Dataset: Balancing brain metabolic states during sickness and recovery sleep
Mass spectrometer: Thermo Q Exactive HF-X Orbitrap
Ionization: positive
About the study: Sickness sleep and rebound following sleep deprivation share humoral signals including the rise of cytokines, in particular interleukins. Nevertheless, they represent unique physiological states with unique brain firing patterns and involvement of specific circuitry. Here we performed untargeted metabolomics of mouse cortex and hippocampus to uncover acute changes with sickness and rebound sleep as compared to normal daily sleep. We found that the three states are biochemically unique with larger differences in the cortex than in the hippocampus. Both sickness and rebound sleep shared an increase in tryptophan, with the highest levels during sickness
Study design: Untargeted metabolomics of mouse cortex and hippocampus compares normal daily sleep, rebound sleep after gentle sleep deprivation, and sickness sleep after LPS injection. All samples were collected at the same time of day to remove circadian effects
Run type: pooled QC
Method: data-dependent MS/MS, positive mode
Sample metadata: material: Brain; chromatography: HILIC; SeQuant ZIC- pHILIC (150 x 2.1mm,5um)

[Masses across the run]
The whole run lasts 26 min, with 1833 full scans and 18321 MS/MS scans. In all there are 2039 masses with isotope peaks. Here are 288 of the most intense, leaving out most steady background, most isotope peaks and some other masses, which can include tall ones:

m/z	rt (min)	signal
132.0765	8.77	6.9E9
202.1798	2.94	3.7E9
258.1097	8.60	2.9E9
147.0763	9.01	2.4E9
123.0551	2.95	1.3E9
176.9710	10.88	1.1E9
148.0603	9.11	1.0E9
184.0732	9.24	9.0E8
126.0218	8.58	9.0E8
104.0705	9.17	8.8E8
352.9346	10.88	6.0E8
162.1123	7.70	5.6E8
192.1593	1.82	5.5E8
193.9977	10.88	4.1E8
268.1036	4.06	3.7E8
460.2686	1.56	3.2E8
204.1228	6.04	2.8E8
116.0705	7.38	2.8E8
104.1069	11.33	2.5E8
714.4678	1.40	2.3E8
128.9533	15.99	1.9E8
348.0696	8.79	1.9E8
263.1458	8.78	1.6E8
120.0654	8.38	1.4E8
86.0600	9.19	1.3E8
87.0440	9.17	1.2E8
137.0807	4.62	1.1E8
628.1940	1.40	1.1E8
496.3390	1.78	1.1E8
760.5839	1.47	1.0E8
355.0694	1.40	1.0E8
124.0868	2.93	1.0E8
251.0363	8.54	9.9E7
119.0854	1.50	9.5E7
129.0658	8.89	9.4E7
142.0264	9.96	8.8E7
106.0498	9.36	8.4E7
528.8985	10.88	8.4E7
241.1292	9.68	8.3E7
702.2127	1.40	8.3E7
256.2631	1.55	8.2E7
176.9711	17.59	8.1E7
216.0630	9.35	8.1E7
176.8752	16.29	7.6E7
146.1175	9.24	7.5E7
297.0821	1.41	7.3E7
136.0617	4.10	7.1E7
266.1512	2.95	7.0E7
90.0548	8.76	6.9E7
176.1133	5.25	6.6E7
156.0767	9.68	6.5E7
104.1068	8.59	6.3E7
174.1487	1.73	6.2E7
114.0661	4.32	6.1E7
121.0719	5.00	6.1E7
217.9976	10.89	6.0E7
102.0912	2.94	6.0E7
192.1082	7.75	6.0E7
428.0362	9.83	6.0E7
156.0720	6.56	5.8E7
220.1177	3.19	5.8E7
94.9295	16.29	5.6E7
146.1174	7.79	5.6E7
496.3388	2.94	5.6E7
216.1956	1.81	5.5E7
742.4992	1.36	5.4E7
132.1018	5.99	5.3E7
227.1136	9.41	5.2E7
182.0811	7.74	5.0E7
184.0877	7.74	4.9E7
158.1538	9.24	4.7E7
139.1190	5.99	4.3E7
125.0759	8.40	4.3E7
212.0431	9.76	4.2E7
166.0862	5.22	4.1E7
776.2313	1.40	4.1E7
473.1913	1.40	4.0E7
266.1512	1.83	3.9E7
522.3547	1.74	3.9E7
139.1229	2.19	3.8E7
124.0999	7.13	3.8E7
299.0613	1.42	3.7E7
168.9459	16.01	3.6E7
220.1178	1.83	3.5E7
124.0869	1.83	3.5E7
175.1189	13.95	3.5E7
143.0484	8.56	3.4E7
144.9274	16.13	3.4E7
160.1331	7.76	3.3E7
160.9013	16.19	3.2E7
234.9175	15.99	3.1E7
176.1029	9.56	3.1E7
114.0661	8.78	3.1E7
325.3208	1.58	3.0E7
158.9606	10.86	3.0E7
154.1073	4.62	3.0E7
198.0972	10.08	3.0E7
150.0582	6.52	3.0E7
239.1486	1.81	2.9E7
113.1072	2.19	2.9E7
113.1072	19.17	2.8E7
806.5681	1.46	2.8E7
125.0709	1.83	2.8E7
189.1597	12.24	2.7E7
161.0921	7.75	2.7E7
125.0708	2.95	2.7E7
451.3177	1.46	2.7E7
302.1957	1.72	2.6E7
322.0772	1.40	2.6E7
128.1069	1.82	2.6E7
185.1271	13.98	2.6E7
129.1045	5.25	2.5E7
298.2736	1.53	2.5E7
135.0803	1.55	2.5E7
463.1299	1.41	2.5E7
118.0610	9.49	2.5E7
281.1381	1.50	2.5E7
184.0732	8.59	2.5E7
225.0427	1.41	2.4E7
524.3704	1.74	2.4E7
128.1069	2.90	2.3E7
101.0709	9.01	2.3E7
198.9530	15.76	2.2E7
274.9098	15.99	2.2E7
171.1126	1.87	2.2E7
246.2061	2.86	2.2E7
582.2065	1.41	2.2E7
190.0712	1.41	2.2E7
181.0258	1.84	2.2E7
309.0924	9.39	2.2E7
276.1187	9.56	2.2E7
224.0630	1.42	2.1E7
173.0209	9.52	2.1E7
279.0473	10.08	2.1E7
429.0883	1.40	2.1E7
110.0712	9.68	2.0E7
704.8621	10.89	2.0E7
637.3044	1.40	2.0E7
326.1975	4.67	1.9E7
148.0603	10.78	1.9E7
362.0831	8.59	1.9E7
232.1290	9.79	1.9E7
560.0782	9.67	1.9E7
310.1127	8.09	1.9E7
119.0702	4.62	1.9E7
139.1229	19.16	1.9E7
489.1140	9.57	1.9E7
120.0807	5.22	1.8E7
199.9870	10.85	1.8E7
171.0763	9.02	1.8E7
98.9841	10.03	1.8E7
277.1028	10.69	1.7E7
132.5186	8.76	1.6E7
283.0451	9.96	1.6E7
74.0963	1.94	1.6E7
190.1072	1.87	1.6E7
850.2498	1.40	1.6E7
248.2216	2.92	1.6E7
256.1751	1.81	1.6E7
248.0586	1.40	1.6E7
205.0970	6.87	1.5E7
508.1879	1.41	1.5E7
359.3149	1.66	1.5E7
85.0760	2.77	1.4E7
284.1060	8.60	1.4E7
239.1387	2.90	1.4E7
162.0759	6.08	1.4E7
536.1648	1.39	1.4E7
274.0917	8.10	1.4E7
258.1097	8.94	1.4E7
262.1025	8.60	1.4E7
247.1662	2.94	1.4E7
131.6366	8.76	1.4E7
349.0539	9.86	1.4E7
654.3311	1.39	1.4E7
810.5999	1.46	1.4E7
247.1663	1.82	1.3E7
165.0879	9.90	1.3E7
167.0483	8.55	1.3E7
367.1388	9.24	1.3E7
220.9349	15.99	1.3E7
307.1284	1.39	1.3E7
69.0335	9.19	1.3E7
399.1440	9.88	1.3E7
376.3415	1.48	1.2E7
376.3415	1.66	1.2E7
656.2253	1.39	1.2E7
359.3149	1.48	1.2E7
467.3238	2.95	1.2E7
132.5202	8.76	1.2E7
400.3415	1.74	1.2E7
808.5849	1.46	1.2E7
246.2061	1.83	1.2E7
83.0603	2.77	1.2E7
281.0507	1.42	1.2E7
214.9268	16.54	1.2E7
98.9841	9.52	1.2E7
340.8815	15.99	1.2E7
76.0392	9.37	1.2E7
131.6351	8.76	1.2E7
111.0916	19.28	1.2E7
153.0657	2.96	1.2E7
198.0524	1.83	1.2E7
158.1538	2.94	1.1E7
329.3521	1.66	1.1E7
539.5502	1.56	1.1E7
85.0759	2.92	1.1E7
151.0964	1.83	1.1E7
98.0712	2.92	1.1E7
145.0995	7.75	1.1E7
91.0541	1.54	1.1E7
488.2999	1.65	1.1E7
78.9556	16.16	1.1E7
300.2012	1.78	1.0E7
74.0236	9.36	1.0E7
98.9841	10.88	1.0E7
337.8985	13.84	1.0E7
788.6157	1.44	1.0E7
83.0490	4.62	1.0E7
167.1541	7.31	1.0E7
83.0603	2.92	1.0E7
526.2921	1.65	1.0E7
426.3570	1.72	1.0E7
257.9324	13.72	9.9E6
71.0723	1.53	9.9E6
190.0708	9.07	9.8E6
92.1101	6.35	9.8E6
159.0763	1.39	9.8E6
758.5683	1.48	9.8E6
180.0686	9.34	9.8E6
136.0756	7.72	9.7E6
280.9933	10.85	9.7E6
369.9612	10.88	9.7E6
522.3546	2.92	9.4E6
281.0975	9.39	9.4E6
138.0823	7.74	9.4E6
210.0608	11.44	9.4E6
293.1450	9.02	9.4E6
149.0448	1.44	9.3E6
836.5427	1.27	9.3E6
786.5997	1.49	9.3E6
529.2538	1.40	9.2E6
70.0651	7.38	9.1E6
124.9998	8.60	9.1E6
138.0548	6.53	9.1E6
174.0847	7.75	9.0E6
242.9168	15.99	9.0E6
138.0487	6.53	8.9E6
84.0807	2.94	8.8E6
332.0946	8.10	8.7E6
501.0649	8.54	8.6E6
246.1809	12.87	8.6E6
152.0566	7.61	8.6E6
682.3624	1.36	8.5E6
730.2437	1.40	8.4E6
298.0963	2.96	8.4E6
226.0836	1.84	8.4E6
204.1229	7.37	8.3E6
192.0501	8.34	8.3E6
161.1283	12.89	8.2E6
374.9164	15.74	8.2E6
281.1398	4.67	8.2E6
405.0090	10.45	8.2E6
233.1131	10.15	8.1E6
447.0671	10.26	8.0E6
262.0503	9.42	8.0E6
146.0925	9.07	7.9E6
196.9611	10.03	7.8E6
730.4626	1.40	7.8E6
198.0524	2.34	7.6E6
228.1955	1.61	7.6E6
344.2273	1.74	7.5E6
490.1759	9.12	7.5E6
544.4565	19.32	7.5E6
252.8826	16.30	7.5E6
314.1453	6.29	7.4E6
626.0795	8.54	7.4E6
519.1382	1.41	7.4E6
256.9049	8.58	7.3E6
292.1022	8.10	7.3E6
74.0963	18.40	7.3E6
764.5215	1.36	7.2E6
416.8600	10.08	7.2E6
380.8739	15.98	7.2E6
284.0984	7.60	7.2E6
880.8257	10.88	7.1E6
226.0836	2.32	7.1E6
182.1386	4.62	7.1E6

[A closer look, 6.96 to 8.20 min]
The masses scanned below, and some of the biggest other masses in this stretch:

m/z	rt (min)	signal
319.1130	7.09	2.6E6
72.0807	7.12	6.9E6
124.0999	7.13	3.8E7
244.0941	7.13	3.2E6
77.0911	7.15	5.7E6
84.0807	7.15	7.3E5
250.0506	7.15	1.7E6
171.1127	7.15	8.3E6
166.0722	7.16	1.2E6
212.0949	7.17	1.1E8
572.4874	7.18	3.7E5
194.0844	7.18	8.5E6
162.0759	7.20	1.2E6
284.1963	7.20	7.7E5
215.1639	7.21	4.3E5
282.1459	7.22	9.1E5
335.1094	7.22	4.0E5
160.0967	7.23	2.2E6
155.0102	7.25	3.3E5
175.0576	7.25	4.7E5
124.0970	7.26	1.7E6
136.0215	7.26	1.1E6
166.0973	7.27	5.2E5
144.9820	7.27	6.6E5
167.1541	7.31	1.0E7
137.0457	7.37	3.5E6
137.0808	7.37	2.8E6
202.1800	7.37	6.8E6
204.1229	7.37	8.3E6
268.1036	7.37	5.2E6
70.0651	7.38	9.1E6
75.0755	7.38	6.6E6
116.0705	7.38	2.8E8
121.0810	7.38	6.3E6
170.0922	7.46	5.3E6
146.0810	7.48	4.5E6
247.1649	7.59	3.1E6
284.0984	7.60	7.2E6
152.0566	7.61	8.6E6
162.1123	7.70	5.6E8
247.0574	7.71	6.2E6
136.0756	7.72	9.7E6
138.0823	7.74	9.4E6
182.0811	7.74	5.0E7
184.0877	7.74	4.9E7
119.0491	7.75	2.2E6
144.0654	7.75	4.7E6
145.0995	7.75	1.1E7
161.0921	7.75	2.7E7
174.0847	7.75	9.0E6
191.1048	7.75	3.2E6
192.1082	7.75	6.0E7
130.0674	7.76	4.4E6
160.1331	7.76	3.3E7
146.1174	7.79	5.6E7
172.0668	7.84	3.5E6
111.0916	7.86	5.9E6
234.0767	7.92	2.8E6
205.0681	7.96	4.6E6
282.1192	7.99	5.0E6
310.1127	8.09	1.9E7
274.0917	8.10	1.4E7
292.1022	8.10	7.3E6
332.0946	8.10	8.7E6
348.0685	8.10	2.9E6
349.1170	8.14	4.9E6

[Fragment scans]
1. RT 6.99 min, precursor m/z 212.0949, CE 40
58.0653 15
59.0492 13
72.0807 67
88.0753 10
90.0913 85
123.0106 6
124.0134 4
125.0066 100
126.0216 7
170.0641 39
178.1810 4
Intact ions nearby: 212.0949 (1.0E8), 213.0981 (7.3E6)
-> C7H18NO4S+; most likely C7H17NO4S as [M+H]+. No structure assigned.
Fragment ions:
- m/z 58.0653 C3H8N+
- m/z 59.0492 C3H7O+
- m/z 72.0807 C4H10N+
- m/z 88.0753 C4H10NO+
- m/z 90.0913 C4H12NO+
- m/z 123.0106 C3H7O3S+ loss of C4H11NO
- m/z 126.0216 C2H8NO3S+ loss of C5H10O
Chance of each structure for C7H17NO4S [M+H]+:
- C[N+](C)(CCO)CCCS(=O)(=O)[O-]: 34%
- CCN(CCO)CCCS(=O)(=O)O (in silico): 4%
- other: 62%

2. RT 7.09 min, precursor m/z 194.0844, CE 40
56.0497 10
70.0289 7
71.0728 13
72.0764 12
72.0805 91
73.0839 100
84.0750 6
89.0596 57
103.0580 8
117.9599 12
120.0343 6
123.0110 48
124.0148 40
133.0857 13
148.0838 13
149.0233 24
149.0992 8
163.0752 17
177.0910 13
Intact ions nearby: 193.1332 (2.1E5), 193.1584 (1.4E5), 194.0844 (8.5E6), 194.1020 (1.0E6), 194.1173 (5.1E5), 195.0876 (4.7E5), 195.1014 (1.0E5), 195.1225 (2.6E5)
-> Tentative composition C7H16NO3S+. Much of the strong signal is not assigned to this ion.

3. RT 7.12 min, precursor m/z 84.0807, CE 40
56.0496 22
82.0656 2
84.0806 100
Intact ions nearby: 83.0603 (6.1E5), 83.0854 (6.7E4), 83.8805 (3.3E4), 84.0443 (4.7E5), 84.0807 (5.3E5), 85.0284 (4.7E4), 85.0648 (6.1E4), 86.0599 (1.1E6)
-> Composition C5H10N+; not identified further.
Fragment ions:
- m/z 56.0496 C3H6N+ loss of C2H4
- m/z 84.0806 C5H10N+ precursor
Chance of each structure for C5H11NO [M+H-H2O]+:
- Prolinol, OCC1CCCN1: 25%
- other: 75%

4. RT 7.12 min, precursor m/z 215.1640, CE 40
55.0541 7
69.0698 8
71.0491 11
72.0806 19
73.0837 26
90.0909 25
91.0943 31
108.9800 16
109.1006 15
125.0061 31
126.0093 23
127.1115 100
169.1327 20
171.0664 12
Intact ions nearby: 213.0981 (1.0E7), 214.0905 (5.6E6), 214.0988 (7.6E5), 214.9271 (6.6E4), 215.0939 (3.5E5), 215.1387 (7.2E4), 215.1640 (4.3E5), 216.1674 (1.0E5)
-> Composition C12H23O3+; not identified further. A better scan would help confirm this. The spectrum may be mixed.

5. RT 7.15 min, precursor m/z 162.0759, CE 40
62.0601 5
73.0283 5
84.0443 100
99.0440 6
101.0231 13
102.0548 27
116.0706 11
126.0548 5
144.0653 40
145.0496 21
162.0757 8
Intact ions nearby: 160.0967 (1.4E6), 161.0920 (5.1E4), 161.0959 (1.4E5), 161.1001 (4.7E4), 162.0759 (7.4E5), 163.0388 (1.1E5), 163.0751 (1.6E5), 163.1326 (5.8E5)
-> C6H12NO4+; most likely C6H11NO4 as [M+H]+. No structure assigned.
Fragment ions:
- m/z 62.0601 C2H8NO+
- m/z 73.0283 C3H5O2+ loss of C3H7NO2
- m/z 84.0443 C4H6NO+ loss of C2H6O3
- m/z 99.0440 C5H7O2+ loss of CH5NO2
- m/z 101.0231 C4H5O3+ loss of C2H7NO
- m/z 102.0548 C4H8NO2+ loss of C2H4O2
- m/z 116.0706 C5H10NO2+ loss of CH2O2
- m/z 126.0548 C6H8NO2+ loss of 2 H2O
- m/z 144.0653 C6H10NO3+ loss of H2O
- m/z 145.0496 C6H9O4+ loss of NH3
- m/z 162.0757 C6H12NO4+ precursor
Chance of each structure for C6H11NO4 [M+H]+:
- methyl glutamate, COC(=O)C(N)CCC(=O)O: 56%
- other: 44%

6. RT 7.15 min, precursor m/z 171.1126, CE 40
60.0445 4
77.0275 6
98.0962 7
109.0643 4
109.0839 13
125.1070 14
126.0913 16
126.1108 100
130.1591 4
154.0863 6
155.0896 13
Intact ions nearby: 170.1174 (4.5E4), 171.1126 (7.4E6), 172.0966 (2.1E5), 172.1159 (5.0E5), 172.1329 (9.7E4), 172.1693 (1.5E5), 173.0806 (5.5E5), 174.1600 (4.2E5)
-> C8H15N2O2+; most likely C8H14N2O2 as [M+H]+. No structure assigned. Much of the strong signal is not assigned to this ion.

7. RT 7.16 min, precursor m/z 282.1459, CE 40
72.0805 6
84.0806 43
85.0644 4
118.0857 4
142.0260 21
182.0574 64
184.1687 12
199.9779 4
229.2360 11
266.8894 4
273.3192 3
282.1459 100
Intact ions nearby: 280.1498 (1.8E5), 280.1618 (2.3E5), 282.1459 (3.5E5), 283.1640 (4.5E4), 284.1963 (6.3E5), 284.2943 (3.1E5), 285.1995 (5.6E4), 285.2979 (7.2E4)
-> C11H25NO5P+; most likely C11H24NO5P as [M+H]+. No structure assigned.
Fragment ions:
- m/z 72.0805 C4H10N+
- m/z 84.0806 C5H10N+
- m/z 85.0644 C5H9O+
- m/z 118.0857 C5H12NO2+
- m/z 142.0260 C2H9NO4P+
- m/z 182.0574 C5H13NO4P+
- m/z 184.1687 C11H22NO+ loss of H3PO4
- m/z 282.1459 C11H25NO5P+ precursor
Chance of each structure for C11H24NO5P [M+H]+:
- CC1(C)CC(O)CC(C)(C)N1CCOP(=O)(O)O (in silico): 20%
- other: 80%

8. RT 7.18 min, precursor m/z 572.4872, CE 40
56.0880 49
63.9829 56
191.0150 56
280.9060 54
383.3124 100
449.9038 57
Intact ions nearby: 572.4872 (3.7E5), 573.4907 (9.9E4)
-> Tentative composition C33H66NO6+. Much of the strong signal is not assigned to this ion.

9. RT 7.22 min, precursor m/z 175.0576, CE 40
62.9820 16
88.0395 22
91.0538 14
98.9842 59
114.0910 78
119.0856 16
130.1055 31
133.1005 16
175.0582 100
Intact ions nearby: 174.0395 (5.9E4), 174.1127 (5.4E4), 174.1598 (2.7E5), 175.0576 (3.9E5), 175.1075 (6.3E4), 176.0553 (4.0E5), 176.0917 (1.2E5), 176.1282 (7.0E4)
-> Tentative composition C5H12NaO5+. Another ion of the same compound would help confirm this.

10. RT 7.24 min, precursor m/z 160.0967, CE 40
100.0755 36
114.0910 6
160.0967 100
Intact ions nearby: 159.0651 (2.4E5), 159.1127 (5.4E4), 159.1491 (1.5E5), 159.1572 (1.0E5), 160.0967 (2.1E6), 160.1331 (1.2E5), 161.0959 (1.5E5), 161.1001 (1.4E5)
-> C7H14NO3+; most likely C7H13NO3 as [M+H]+. No structure assigned.
Fragment ions:
- m/z 100.0755 C5H10NO+ loss of C2H4O2
- m/z 114.0910 C6H12NO+ loss of CH2O2
- m/z 160.0967 C7H14NO3+ precursor

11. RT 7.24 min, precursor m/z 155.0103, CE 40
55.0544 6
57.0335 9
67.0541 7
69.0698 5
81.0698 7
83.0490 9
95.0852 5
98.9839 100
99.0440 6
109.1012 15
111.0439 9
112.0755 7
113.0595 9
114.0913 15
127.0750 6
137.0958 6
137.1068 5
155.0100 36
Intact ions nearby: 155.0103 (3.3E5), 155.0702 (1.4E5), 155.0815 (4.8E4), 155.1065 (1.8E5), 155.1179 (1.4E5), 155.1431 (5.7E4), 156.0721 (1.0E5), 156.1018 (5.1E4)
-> Tentative composition C5H8KO3+. Another ion of the same compound would help confirm this. The spectrum may be mixed.
Fragment ions:
- m/z 55.0544 C4H7+ loss of CHKO3
- m/z 57.0335 C3H5O+ loss of C2H3KO2
- m/z 98.9839 C2H4KO2+ loss of C3H4O
- m/z 99.0440 C5H7O2+ loss of HKO
- m/z 155.0100 C5H8KO3+ precursor

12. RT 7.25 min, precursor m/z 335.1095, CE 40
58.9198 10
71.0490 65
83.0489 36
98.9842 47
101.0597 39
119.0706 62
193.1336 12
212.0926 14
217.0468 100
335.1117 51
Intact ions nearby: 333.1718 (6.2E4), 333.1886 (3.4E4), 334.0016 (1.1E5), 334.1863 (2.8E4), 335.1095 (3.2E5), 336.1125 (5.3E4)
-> [M+H]+ of C10H23O10P; best candidate, uncertain: O=P(O)(OCC(CO)(CO)CO)OCC(CO)(CO)CO.
Fragment ions:
- m/z 71.0490 C4H7O+
- m/z 83.0489 C5H7O+
- m/z 98.9842 H4O4P+
- m/z 101.0597 C5H9O2+
- m/z 119.0706 C5H11O3+
- m/z 217.0468 C5H14O7P+
- m/z 335.1117 C10H24O10P+ precursor
Chance of each structure for C10H23O10P [M+H]+:
- O=P(O)(OCC(CO)(CO)CO)OCC(CO)(CO)CO: 60%
- other: 40%

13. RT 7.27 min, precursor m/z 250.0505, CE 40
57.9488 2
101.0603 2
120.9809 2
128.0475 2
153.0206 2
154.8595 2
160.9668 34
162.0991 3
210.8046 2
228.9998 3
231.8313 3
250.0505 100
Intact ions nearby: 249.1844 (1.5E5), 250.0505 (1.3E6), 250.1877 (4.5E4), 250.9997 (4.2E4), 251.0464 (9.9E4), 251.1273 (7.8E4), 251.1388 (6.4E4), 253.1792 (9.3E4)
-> Tentative composition C7H17KNO4S+. Another ion of the same compound would help confirm this.
Fragment ions:
- m/z 101.0603 C5H9O2+
- m/z 128.0475 C4H11KNO+
- m/z 153.0206 C4H9O4S+ loss of C3H8KN
- m/z 160.9668 C3H6KO3S+ loss of C4H11NO
- m/z 250.0505 C7H17KNO4S+ precursor

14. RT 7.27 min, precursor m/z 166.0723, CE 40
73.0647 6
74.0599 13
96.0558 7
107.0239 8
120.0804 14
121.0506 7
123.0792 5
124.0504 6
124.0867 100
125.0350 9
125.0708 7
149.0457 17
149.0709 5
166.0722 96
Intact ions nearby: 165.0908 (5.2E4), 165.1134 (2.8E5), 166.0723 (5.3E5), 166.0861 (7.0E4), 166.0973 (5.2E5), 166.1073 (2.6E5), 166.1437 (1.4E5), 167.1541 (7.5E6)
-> Composition C6H8N5O+; not identified further. Possibly formed in the source. The spectrum may be mixed.

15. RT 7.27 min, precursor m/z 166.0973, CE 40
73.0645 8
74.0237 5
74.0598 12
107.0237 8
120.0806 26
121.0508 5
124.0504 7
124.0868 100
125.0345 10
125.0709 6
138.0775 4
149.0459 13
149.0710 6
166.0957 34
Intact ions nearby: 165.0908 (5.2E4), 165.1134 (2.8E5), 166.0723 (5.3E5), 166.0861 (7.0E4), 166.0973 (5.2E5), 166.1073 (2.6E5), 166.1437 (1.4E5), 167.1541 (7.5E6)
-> C8H12N3O+; most likely C8H11N3O as [M+H]+. No structure assigned. The spectrum may be mixed.
Fragment ions:
- m/z 73.0645 C4H9O+ loss of C4H3N3
- m/z 74.0598 C3H8NO+ loss of C5H4N2
- m/z 107.0237 C5H3N2O+ loss of C3H9N
- m/z 124.0504 C5H6N3O+ loss of C3H6
- m/z 124.0868 C6H10N3+ loss of C2H2O
- m/z 125.0709 C6H9N2O+ loss of C2H3N
- m/z 149.0710 C8H9N2O+ loss of NH3
- m/z 166.0957 C8H12N3O+ precursor

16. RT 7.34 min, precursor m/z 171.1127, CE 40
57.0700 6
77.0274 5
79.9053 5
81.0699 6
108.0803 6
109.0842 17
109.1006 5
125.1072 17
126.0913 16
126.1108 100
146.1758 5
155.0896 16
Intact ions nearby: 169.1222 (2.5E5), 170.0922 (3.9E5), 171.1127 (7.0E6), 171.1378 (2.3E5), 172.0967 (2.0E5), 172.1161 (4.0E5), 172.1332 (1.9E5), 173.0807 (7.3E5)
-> C8H15N2O2+; most likely C8H14N2O2 as [M+H]+. No structure assigned. Much of the strong signal is not assigned to this ion.

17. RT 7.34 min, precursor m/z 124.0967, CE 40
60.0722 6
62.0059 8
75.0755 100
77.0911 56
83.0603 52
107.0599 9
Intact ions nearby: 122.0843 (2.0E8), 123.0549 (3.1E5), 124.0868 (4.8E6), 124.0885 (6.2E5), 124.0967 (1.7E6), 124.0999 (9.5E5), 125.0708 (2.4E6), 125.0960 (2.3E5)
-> Unassigned. The spectrum may be mixed.

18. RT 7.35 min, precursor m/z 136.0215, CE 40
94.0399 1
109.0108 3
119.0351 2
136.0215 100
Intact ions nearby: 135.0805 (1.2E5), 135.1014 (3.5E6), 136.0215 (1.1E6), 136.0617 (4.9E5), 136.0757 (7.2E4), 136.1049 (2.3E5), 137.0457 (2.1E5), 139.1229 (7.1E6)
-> Tentative composition C7H6NS+.

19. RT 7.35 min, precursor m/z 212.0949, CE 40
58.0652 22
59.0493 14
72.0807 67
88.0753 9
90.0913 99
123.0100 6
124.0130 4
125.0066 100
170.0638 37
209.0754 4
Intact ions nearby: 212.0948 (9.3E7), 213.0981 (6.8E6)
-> C7H18NO4S+; most likely C7H17NO4S as [M+H]+. No structure assigned.
Fragment ions:
- m/z 58.0652 C3H8N+
- m/z 59.0493 C3H7O+
- m/z 72.0807 C4H10N+
- m/z 88.0753 C4H10NO+
- m/z 90.0913 C4H12NO+
- m/z 123.0100 C3H7O3S+ loss of C4H11NO
Chance of each structure for C7H17NO4S [M+H]+:
- C[N+](C)(CCO)CCCS(=O)(=O)[O-]: 34%
- CCN(CCO)CCCS(=O)(=O)O (in silico): 4%
- other: 62%

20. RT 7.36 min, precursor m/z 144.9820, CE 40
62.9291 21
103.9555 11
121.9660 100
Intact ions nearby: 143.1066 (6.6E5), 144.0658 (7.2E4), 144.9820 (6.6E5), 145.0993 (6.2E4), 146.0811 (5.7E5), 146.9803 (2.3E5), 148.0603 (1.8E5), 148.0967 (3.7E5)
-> Reads as inorganic or metal-containing ion.

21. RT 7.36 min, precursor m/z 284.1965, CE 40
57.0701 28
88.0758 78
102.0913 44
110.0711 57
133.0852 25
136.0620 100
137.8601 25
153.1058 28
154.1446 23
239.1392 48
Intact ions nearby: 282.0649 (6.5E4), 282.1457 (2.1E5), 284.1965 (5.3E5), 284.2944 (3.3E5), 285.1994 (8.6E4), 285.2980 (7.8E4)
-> Neutral losses: C2H7N to 239.1392. Small ions: 110.0711 C5H8N3+, 102.0913 C5H12NO+, 88.0758 C4H10NO+, 57.0701 C4H9+.

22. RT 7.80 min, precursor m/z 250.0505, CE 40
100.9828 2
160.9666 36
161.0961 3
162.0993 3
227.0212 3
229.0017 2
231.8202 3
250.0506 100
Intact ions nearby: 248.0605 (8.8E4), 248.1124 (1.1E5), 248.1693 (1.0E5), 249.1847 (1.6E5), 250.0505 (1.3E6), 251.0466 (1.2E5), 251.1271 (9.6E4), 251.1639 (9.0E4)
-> Tentative composition C7H17KNO4S+. Another ion of the same compound would help confirm this.
Fragment ions:
- m/z 100.9828 C2H6KS+
- m/z 160.9666 C3H6KO3S+ loss of C4H11NO
- m/z 250.0506 C7H17KNO4S+ precursor

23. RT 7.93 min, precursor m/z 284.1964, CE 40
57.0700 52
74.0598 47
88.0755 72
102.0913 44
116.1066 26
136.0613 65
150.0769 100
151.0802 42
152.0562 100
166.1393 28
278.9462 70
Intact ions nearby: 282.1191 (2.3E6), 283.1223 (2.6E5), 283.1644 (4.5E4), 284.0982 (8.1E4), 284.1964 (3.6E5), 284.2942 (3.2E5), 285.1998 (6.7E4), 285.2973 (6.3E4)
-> Tentative composition C14H26N3O3+. This spectrum alone may not be enough to confirm it. The spectrum may be mixed.

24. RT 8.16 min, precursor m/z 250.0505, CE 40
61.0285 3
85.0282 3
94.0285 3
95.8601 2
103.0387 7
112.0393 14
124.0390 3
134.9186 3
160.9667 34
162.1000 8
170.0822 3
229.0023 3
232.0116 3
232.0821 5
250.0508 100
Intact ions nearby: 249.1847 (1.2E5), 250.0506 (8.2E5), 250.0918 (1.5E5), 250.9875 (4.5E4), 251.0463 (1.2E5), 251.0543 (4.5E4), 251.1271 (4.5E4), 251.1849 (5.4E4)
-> Tentative composition C7H17KNO4S+. Another ion of the same compound would help confirm this.
Fragment ions:
- m/z 61.0285 C2H5O2+
- m/z 85.0282 C4H5O2+
- m/z 94.0285 C5H4NO+
- m/z 103.0387 C4H7O3+
- m/z 112.0393 C5H6NO2+
- m/z 160.9667 C3H6KO3S+ loss of C4H11NO
- m/z 250.0508 C7H17KNO4S+ precursor

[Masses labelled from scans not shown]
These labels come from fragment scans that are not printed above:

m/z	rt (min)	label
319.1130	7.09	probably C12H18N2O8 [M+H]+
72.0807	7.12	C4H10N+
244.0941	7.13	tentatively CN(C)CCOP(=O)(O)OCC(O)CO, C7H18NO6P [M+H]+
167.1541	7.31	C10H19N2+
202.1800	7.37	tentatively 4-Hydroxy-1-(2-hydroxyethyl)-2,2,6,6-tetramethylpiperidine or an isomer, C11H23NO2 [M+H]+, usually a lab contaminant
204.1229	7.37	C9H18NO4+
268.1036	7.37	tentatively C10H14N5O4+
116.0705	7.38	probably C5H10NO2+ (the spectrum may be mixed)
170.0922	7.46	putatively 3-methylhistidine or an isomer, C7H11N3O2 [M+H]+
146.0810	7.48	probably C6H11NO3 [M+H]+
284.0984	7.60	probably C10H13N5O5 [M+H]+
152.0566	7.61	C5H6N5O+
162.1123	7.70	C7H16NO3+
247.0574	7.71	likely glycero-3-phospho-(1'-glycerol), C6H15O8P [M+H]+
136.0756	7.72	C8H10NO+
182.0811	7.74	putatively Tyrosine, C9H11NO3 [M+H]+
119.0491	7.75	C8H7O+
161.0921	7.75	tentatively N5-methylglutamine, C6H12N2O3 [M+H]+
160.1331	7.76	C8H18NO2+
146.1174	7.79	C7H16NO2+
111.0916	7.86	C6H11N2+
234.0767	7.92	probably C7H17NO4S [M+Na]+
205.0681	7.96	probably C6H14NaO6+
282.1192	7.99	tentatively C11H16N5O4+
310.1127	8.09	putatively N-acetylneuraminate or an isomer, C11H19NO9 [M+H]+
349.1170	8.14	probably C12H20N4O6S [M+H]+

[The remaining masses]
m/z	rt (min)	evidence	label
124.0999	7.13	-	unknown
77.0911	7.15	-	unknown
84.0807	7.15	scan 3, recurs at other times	C5H10N+ (perhaps background, or a peak's tail)
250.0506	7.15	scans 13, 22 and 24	tentatively C7H17KNO4S+
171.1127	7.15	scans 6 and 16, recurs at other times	probably C8H14N2O2 [M+H]+ (the spectrum may be mixed) (perhaps background, or a peak's tail)
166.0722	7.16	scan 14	probably C6H8N5O+ (the spectrum may be mixed)
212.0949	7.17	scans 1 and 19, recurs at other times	probably C7H17NO4S [M+H]+ (perhaps background, or a peak's tail)
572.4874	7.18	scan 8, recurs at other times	tentatively C33H66NO6+ (the spectrum may be mixed) (perhaps background, or a peak's tail)
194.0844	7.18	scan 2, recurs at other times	tentatively C7H16NO3S+ (the spectrum may be mixed) (perhaps background, or a peak's tail)
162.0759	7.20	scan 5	probably C6H11NO4 [M+H]+
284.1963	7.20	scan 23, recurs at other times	tentatively C14H26N3O3+ (the spectrum may be mixed) (perhaps background, or a peak's tail)
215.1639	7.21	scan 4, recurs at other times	probably C12H23O3+ (the spectrum may be mixed) (perhaps background, or a peak's tail)
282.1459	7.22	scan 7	probably C11H24NO5P [M+H]+
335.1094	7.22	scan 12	tentatively O=P(O)(OCC(CO)(CO)CO)OCC(CO)(CO)CO, C10H23O10P [M+H]+, usually a lab contaminant
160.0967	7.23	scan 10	probably C7H13NO3 [M+H]+
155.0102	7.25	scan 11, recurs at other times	tentatively C5H8KO3+ (the spectrum may be mixed) (perhaps background, or a peak's tail)
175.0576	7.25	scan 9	tentatively C5H12NaO5+
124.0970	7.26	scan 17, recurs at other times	unknown (perhaps background, or a peak's tail)
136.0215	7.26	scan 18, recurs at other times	tentatively C7H6NS+ (perhaps background, or a peak's tail)
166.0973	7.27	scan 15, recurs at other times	probably C8H11N3O [M+H]+ (the spectrum may be mixed) (perhaps background, or a peak's tail)
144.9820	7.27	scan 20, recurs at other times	probably an inorganic or metal-containing ion (perhaps background, or a peak's tail)
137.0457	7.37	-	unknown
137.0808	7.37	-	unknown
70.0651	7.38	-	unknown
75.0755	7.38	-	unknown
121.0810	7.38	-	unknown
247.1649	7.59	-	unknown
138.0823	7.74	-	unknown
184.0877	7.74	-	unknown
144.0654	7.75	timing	probably [M+H-NH3]+ of the molecule that gives 161.0921 (tentatively N5-methylglutamine)
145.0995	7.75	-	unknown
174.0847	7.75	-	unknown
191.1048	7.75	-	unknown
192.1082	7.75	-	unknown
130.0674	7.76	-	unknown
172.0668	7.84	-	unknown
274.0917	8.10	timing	probably [M+H-2H2O]+ of the molecule that gives 310.1127 (putatively N-acetylneuraminate or an isomer)
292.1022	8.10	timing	probably [M+H-H2O]+ of the molecule that gives 310.1127 (putatively N-acetylneuraminate or an isomer)
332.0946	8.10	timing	probably [M+Na]+ of the molecule that gives 310.1127 (putatively N-acetylneuraminate or an isomer)
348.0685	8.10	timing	probably [M+K]+ of the molecule that gives 310.1127 (putatively N-acetylneuraminate or an isomer)

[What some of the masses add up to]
- At 7.75 min, 2 masses probably come from one molecule, tentatively N5-methylglutamine (C6H12N2O3): 161.0921 [M+H]+ and 144.0654 [M+H-NH3]+.
- At 8.09 min, 5 masses probably come from one molecule, putatively N-acetylneuraminate or an isomer (C11H19NO9): 310.1127 [M+H]+, 332.0946 [M+Na]+, 348.0685 [M+K]+, 292.1022 [M+H-H2O]+ and 274.0917 [M+H-2H2O]+.